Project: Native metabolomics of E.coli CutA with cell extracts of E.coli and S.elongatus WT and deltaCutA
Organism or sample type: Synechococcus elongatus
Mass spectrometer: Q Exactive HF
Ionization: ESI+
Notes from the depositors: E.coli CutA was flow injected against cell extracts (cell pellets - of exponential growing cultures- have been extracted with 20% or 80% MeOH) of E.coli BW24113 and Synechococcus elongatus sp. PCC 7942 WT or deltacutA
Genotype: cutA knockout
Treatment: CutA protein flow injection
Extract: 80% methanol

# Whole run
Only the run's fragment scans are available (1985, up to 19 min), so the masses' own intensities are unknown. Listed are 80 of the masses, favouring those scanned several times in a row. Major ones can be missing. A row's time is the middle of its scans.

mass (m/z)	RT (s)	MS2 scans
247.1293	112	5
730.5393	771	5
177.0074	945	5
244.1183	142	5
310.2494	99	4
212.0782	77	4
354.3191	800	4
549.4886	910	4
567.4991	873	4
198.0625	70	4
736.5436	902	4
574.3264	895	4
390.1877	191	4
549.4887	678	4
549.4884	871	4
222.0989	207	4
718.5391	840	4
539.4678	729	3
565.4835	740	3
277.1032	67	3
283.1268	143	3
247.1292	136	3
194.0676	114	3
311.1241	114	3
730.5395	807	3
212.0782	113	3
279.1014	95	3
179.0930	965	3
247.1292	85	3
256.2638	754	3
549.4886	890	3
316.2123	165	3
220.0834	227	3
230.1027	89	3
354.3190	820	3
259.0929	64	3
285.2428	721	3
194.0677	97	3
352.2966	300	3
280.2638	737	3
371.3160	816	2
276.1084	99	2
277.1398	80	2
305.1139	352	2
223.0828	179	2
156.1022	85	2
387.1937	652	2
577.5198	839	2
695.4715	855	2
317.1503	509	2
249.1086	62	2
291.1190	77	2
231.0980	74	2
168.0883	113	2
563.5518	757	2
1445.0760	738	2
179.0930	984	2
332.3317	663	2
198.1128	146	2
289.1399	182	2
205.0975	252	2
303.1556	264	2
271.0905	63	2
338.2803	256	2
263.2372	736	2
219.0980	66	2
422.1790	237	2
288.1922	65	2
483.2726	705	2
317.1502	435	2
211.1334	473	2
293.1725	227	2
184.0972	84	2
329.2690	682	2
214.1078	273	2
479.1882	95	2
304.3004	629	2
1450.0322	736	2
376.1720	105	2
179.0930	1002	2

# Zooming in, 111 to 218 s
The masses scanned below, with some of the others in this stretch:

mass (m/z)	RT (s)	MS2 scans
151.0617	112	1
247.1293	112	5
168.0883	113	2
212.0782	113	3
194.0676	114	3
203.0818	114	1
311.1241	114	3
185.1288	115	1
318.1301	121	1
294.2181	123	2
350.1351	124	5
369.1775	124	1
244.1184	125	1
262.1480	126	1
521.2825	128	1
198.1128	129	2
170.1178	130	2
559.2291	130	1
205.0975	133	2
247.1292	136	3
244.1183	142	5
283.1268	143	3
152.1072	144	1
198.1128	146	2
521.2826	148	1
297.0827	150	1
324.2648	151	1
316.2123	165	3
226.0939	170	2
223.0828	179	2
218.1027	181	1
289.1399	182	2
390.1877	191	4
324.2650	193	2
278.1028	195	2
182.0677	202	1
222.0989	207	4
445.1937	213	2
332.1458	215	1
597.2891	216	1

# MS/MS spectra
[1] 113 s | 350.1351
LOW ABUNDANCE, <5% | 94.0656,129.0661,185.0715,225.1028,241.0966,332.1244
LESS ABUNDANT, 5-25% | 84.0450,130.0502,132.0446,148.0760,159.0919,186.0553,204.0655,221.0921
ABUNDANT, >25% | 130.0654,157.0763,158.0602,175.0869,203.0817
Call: Likely formula C16H19N3O6 ([M+H]+, ion C16H20N3O6+). Confidence 0.98. Class: Carboxylic acids and derivatives.
Chance of each structure for C16H19N3O6 [M+H]+:
- NC(CCC(=O)NC(CC1C(=O)Nc2ccccc21)C(=O)O)C(=O)O (in silico), p=14%
- other, p=86%
Assigned peaks:
- 84.0450 C4H6NO+
- 130.0502 C5H8NO3+
- 130.0654 C9H8N+
- 132.0446 C8H6NO+
- 148.0760 C9H10NO+
- 157.0763 C10H9N2+ (loss of C6H11NO6)
- 158.0602 C10H8NO+ (loss of C6H12N2O5)
- 159.0919 C10H11N2+ (loss of C6H9NO6)
- 175.0869 C10H11N2O+ (loss of C6H9NO5)
- 186.0553 C11H8NO2+ (loss of C5H12N2O4)
- 203.0817 C11H11N2O2+ (loss of C5H9NO4)
- 204.0655 C11H10NO3+ (loss of C5H10N2O3)
- 221.0921 C11H13N2O3+ (loss of C5H7NO3)

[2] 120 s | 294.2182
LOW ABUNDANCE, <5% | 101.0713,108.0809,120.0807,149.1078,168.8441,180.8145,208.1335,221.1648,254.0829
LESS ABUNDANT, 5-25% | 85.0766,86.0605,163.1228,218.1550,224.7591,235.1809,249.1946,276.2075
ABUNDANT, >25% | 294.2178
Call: Ion formula probably C16H28N3O2+. Confidence 0.64.
Assigned peaks:
- 85.0766 C4H9N2+
- 86.0605 C4H8NO+
- 101.0713 C4H9N2O+ (loss of C12H19NO)
- 108.0809 C7H10N+ (loss of C9H18N2O2)
- 120.0807 C8H10N+ (loss of C8H18N2O2)
- 149.1078 C9H13N2+ (loss of C7H15NO2)
- 163.1228 C10H15N2+ (loss of C6H13NO2)
- 208.1335 C12H18NO2+ (loss of C4H10N2)
- 218.1550 C14H20NO+ (loss of C2H8N2O)
- 221.1648 C13H21N2O+ (loss of C3H7NO)
- 235.1809 C14H23N2O+ (loss of C2H5NO)
- 276.2075 C16H26N3O+ (loss of H2O)
- 294.2178 C16H28N3O2+ (precursor)

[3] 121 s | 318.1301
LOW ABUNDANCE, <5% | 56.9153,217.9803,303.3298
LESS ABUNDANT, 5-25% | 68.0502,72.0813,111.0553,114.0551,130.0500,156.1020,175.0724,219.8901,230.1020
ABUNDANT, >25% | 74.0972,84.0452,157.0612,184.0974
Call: Ion formula probably C12H20N3O7+. Confidence 0.56.
Assigned peaks:
- 68.0502 C4H6N+
- 72.0813 C4H10N+
- 74.0972 C4H12N+
- 84.0452 C4H6NO+
- 111.0553 C5H7N2O+
- 114.0551 C5H8NO2+
- 130.0500 C5H8NO3+ (loss of C7H12N2O4)
- 156.1020 C8H14NO2+ (loss of C4H6N2O5)
- 157.0612 C6H9N2O3+ (loss of C6H11NO4)
- 175.0724 C6H11N2O4+ (loss of C6H9NO3)
- 184.0974 C9H14NO3+ (loss of C3H6N2O4)

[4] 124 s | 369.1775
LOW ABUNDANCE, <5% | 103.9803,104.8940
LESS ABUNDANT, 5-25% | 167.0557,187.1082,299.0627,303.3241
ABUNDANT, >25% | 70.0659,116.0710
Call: Likely formula C16H24N4O6 ([M+H]+, ion C16H25N4O6+). Confidence 0.96.
Chance of each structure for C16H24N4O6 [M+H]+:
- CC(NC(=O)C1CCC(=O)N1)C(=O)NC(C)C(=O)N1CCCC1C(=O)O (in silico), p=20%
- other, p=80%
Assigned peaks:
- 70.0659 C4H8N+
- 116.0710 C5H10NO2+
- 167.0557 C5H11O6+
- 187.1082 C8H15N2O3+ (loss of C8H10N2O3)

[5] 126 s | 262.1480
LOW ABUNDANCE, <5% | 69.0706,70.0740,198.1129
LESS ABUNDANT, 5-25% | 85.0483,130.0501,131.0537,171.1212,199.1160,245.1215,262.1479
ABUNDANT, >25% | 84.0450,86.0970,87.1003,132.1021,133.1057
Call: Likely formula C11H20N2O5 ([M+H]+, ion C11H21N2O5+). The selected precursor is its M+1 isotope peak. Confidence 0.80.

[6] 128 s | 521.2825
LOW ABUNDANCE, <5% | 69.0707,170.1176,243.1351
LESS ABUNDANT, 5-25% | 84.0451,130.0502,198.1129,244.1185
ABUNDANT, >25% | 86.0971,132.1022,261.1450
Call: Ion formula C22H41N4O10+; adduct and structure open. Confidence 0.99. Class: Carboxylic acids and derivatives.
Assigned peaks:
- 84.0451 C4H6NO+
- 86.0971 C5H12N+
- 130.0502 C5H8NO3+
- 132.1022 C6H14NO2+
- 198.1129 C10H16NO3+
- 244.1185 C11H18NO5+
- 261.1450 C11H21N2O5+

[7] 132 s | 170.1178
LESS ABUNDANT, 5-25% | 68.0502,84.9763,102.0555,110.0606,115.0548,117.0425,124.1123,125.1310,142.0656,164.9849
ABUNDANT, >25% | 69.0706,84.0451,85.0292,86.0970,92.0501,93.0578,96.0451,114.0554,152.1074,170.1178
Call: Ion formula C9H16NO2+; adduct and structure open. Confidence 0.96.
Assigned peaks:
- 68.0502 C4H6N+ (loss of C5H10O2)
- 69.0706 C5H9+ (loss of C4H7NO2)
- 84.0451 C4H6NO+ (loss of C5H10O)
- 85.0292 C4H5O2+ (loss of C5H11N)
- 86.0970 C5H12N+ (loss of C4H4O2)
- 92.0501 C6H6N+
- 93.0578 C6H7N+•
- 96.0451 C5H6NO+ (loss of C4H10O)
- 102.0555 C4H8NO2+ (loss of C5H8)
- 110.0606 C6H8NO+ (loss of C3H8O)
- 114.0554 C5H8NO2+ (loss of C4H8)
- 124.1123 C8H14N+ (loss of CH2O2)
- 152.1074 C9H14NO+ (loss of H2O)
- 170.1178 C9H16NO2+ (precursor)

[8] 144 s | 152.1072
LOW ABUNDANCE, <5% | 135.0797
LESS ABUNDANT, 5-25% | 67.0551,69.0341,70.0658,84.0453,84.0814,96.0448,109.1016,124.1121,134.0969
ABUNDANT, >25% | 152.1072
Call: Ion formula C9H14NO+; adduct and structure open. Confidence 0.99.
Assigned peaks:
- 67.0551 C5H7+ (loss of C4H7NO)
- 69.0341 C4H5O+ (loss of C5H9N)
- 70.0658 C4H8N+ (loss of C5H6O)
- 84.0453 C4H6NO+ (loss of C5H8)
- 84.0814 C5H10N+ (loss of C4H4O)
- 96.0448 C5H6NO+ (loss of C4H8)
- 109.1016 C8H13+ (loss of HNCO)
- 124.1121 C8H14N+ (loss of CO)
- 134.0969 C9H12N+ (loss of H2O)
- 152.1072 C9H14NO+ (precursor)

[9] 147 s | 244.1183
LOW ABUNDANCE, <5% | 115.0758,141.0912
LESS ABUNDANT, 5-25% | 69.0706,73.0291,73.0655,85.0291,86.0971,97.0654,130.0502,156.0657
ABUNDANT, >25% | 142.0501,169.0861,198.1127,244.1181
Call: Ion formula C11H18NO5+; adduct and structure open. Confidence 1.00. Class: Carboxylic acids and derivatives.
Assigned peaks:
- 69.0706 C5H9+ (loss of C6H9NO5)
- 73.0291 C3H5O2+ (loss of C8H13NO3)
- 73.0655 C4H9O+ (loss of C7H9NO4)
- 85.0291 C4H5O2+ (loss of C7H13NO3)
- 86.0971 C5H12N+ (loss of C6H6O5)
- 97.0654 C6H9O+ (loss of C5H9NO4)
- 130.0502 C5H8NO3+ (loss of C6H10O2)
- 142.0501 C6H8NO3+ (loss of C5H10O2)
- 156.0657 C7H10NO3+ (loss of C4H8O2)
- 169.0861 C9H13O3+ (loss of C2H5NO2)
- 198.1127 C10H16NO3+ (loss of CH2O2)
- 244.1181 C11H18NO5+ (precursor)

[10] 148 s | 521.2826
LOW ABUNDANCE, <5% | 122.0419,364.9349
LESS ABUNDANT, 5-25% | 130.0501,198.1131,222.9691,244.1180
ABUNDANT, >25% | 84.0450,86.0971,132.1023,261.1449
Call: Ion formula C22H41N4O10+; adduct and structure open. Confidence 0.99.
Assigned peaks:
- 84.0450 C4H6NO+
- 86.0971 C5H12N+
- 130.0501 C5H8NO3+
- 132.1023 C6H14NO2+
- 198.1131 C10H16NO3+
- 244.1180 C11H18NO5+
- 261.1449 C11H21N2O5+

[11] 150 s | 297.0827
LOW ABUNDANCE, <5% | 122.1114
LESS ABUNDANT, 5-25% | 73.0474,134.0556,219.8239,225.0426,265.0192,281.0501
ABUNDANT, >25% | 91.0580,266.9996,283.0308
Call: Likely iron adduct ion: FeC10H25O4S+. Confidence 0.68.

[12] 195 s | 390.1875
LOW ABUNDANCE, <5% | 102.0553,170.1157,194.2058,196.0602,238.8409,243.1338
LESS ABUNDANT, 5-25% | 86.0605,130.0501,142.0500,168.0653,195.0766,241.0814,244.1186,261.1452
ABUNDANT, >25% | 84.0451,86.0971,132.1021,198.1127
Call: Likely formula C16H27N3O8 ([M+H]+, ion C16H28N3O8+). Confidence 1.00.
Chance of each structure for C16H27N3O8 [M+H]+:
- CC(C)CC(NC(=O)CCC(NC(=O)CCC(N)C(=O)O)C(=O)O)C(=O)O (in silico), p=19%
- other, p=81%
Assigned peaks:
- 84.0451 C4H6NO+
- 86.0605 C4H8NO+
- 86.0971 C5H12N+
- 102.0553 C4H8NO2+
- 130.0501 C5H8NO3+
- 132.1021 C6H14NO2+
- 142.0500 C6H8NO3+
- 168.0653 C8H10NO3+
- 195.0766 C9H11N2O3+ (loss of C7H17NO5)
- 198.1127 C10H16NO3+ (loss of C6H12N2O5)
- 244.1186 C11H18NO5+ (loss of C5H10N2O3)
- 261.1452 C11H21N2O5+ (loss of C5H7NO3)

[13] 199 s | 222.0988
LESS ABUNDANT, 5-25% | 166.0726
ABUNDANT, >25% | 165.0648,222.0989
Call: Likely formula C9H11N5O2 ([M+H]+, ion C9H12N5O2+). Confidence 0.99. Class: Pteridines and derivatives.
Assigned peaks:
- 165.0648 C6H7N5O+•
- 166.0726 C6H8N5O+ (loss of C3H4O)
- 222.0989 C9H12N5O2+ (precursor)

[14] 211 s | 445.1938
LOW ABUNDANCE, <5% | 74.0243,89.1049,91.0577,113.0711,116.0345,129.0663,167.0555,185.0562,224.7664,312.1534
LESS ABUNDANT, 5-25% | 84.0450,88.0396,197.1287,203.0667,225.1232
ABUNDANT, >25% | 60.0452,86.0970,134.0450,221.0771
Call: Likely formula C18H28N4O9 ([M+H]+, ion C18H29N4O9+). Confidence 0.99. Class: Polypeptides.
Chance of each structure for C18H28N4O9 [M+H]+:
- CC(C)CC(NC(=O)C1CCC(=O)N1)C(=O)NC(CO)C(=O)NC(CC(=O)O)C(=O)O (in silico), p=17%
- CCC(C)C(NC(=O)C1CCC(=O)N1)C(=O)NC(CO)C(=O)NC(CC(=O)O)C(=O)O (in silico), p=3%
- other, p=80%
Assigned peaks:
- 60.0452 C2H6NO+
- 84.0450 C4H6NO+
- 86.0970 C5H12N+
- 88.0396 C3H6NO2+
- 129.0663 C5H9N2O2+
- 134.0450 C4H8NO4+
- 197.1287 C10H17N2O2+
- 203.0667 C7H11N2O5+
- 221.0771 C7H13N2O6+
- 225.1232 C11H17N2O3+

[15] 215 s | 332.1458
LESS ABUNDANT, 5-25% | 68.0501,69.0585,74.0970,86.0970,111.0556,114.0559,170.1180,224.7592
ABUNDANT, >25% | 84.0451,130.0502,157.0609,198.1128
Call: Formula C13H21N3O7 ([M+H]+), rings plus double bonds: 5. No structure assigned.
Assigned peaks:
- 68.0501 C4H6N+
- 74.0970 C4H12N+
- 84.0451 C4H6NO+
- 86.0970 C5H12N+
- 111.0556 C5H7N2O+
- 114.0559 C5H8NO2+
- 130.0502 C5H8NO3+
- 157.0609 C6H9N2O3+ (loss of C7H13NO4)
- 170.1180 C9H16NO2+ (loss of C4H6N2O5)
- 198.1128 C10H16NO3+ (loss of C3H6N2O4)

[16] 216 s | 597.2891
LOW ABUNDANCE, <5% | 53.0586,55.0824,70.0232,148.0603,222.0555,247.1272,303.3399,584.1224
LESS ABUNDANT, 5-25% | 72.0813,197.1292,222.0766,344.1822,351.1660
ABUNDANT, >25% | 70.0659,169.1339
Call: Likely formula C26H40N6O10 ([M+H]+, ion C26H41N6O10+). Confidence 0.94.
Assigned peaks:
- 70.0659 C4H8N+
- 72.0813 C4H10N+
- 148.0603 C5H10NO4+
- 169.1339 C9H17N2O+
- 197.1292 C10H17N2O2+
- 222.0555 C14H8NO2+
- 222.0766 C11H12NO4+
- 344.1822 C15H26N3O6+
- 351.1660 C15H27O9+

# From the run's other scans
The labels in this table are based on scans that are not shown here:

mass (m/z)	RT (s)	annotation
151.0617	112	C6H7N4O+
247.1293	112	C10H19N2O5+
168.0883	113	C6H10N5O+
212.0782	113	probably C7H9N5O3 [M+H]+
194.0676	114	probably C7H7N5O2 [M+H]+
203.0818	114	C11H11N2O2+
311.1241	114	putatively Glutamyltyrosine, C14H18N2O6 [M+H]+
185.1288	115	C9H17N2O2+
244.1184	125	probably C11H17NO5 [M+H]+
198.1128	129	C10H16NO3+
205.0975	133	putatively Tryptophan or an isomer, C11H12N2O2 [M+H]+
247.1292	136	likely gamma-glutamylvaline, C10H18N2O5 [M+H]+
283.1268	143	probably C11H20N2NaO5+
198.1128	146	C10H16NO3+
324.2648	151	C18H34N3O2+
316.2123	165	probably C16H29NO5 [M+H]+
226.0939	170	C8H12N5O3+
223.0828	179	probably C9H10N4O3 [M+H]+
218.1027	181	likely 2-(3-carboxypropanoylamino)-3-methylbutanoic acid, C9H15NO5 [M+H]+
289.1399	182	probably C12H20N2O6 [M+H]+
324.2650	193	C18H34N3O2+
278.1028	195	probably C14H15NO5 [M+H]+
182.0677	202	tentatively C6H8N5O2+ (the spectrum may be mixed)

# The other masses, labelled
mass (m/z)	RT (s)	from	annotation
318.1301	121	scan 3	tentatively C12H20N3O7+
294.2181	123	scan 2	tentatively C16H28N3O2+
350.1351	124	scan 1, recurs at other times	probably C16H19N3O6 [M+H]+ (perhaps background, or a peak's tail)
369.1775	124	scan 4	probably C16H24N4O6 [M+H]+
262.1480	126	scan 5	perhaps an isotope peak of C11H21N2O5+
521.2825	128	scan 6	C22H41N4O10+
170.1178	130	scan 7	C9H16NO2+
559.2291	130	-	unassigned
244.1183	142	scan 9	C11H18NO5+
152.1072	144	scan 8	C9H14NO+
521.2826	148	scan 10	C22H41N4O10+
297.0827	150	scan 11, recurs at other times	probably an iron adduct ion (perhaps background, or a peak's tail)
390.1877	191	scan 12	probably C16H27N3O8 [M+H]+
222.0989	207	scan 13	probably C9H11N5O2 [M+H]+
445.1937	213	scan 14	probably C18H28N4O9 [M+H]+
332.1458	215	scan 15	probably C13H21N3O7 [M+H]+
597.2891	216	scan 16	probably C26H40N6O10 [M+H]+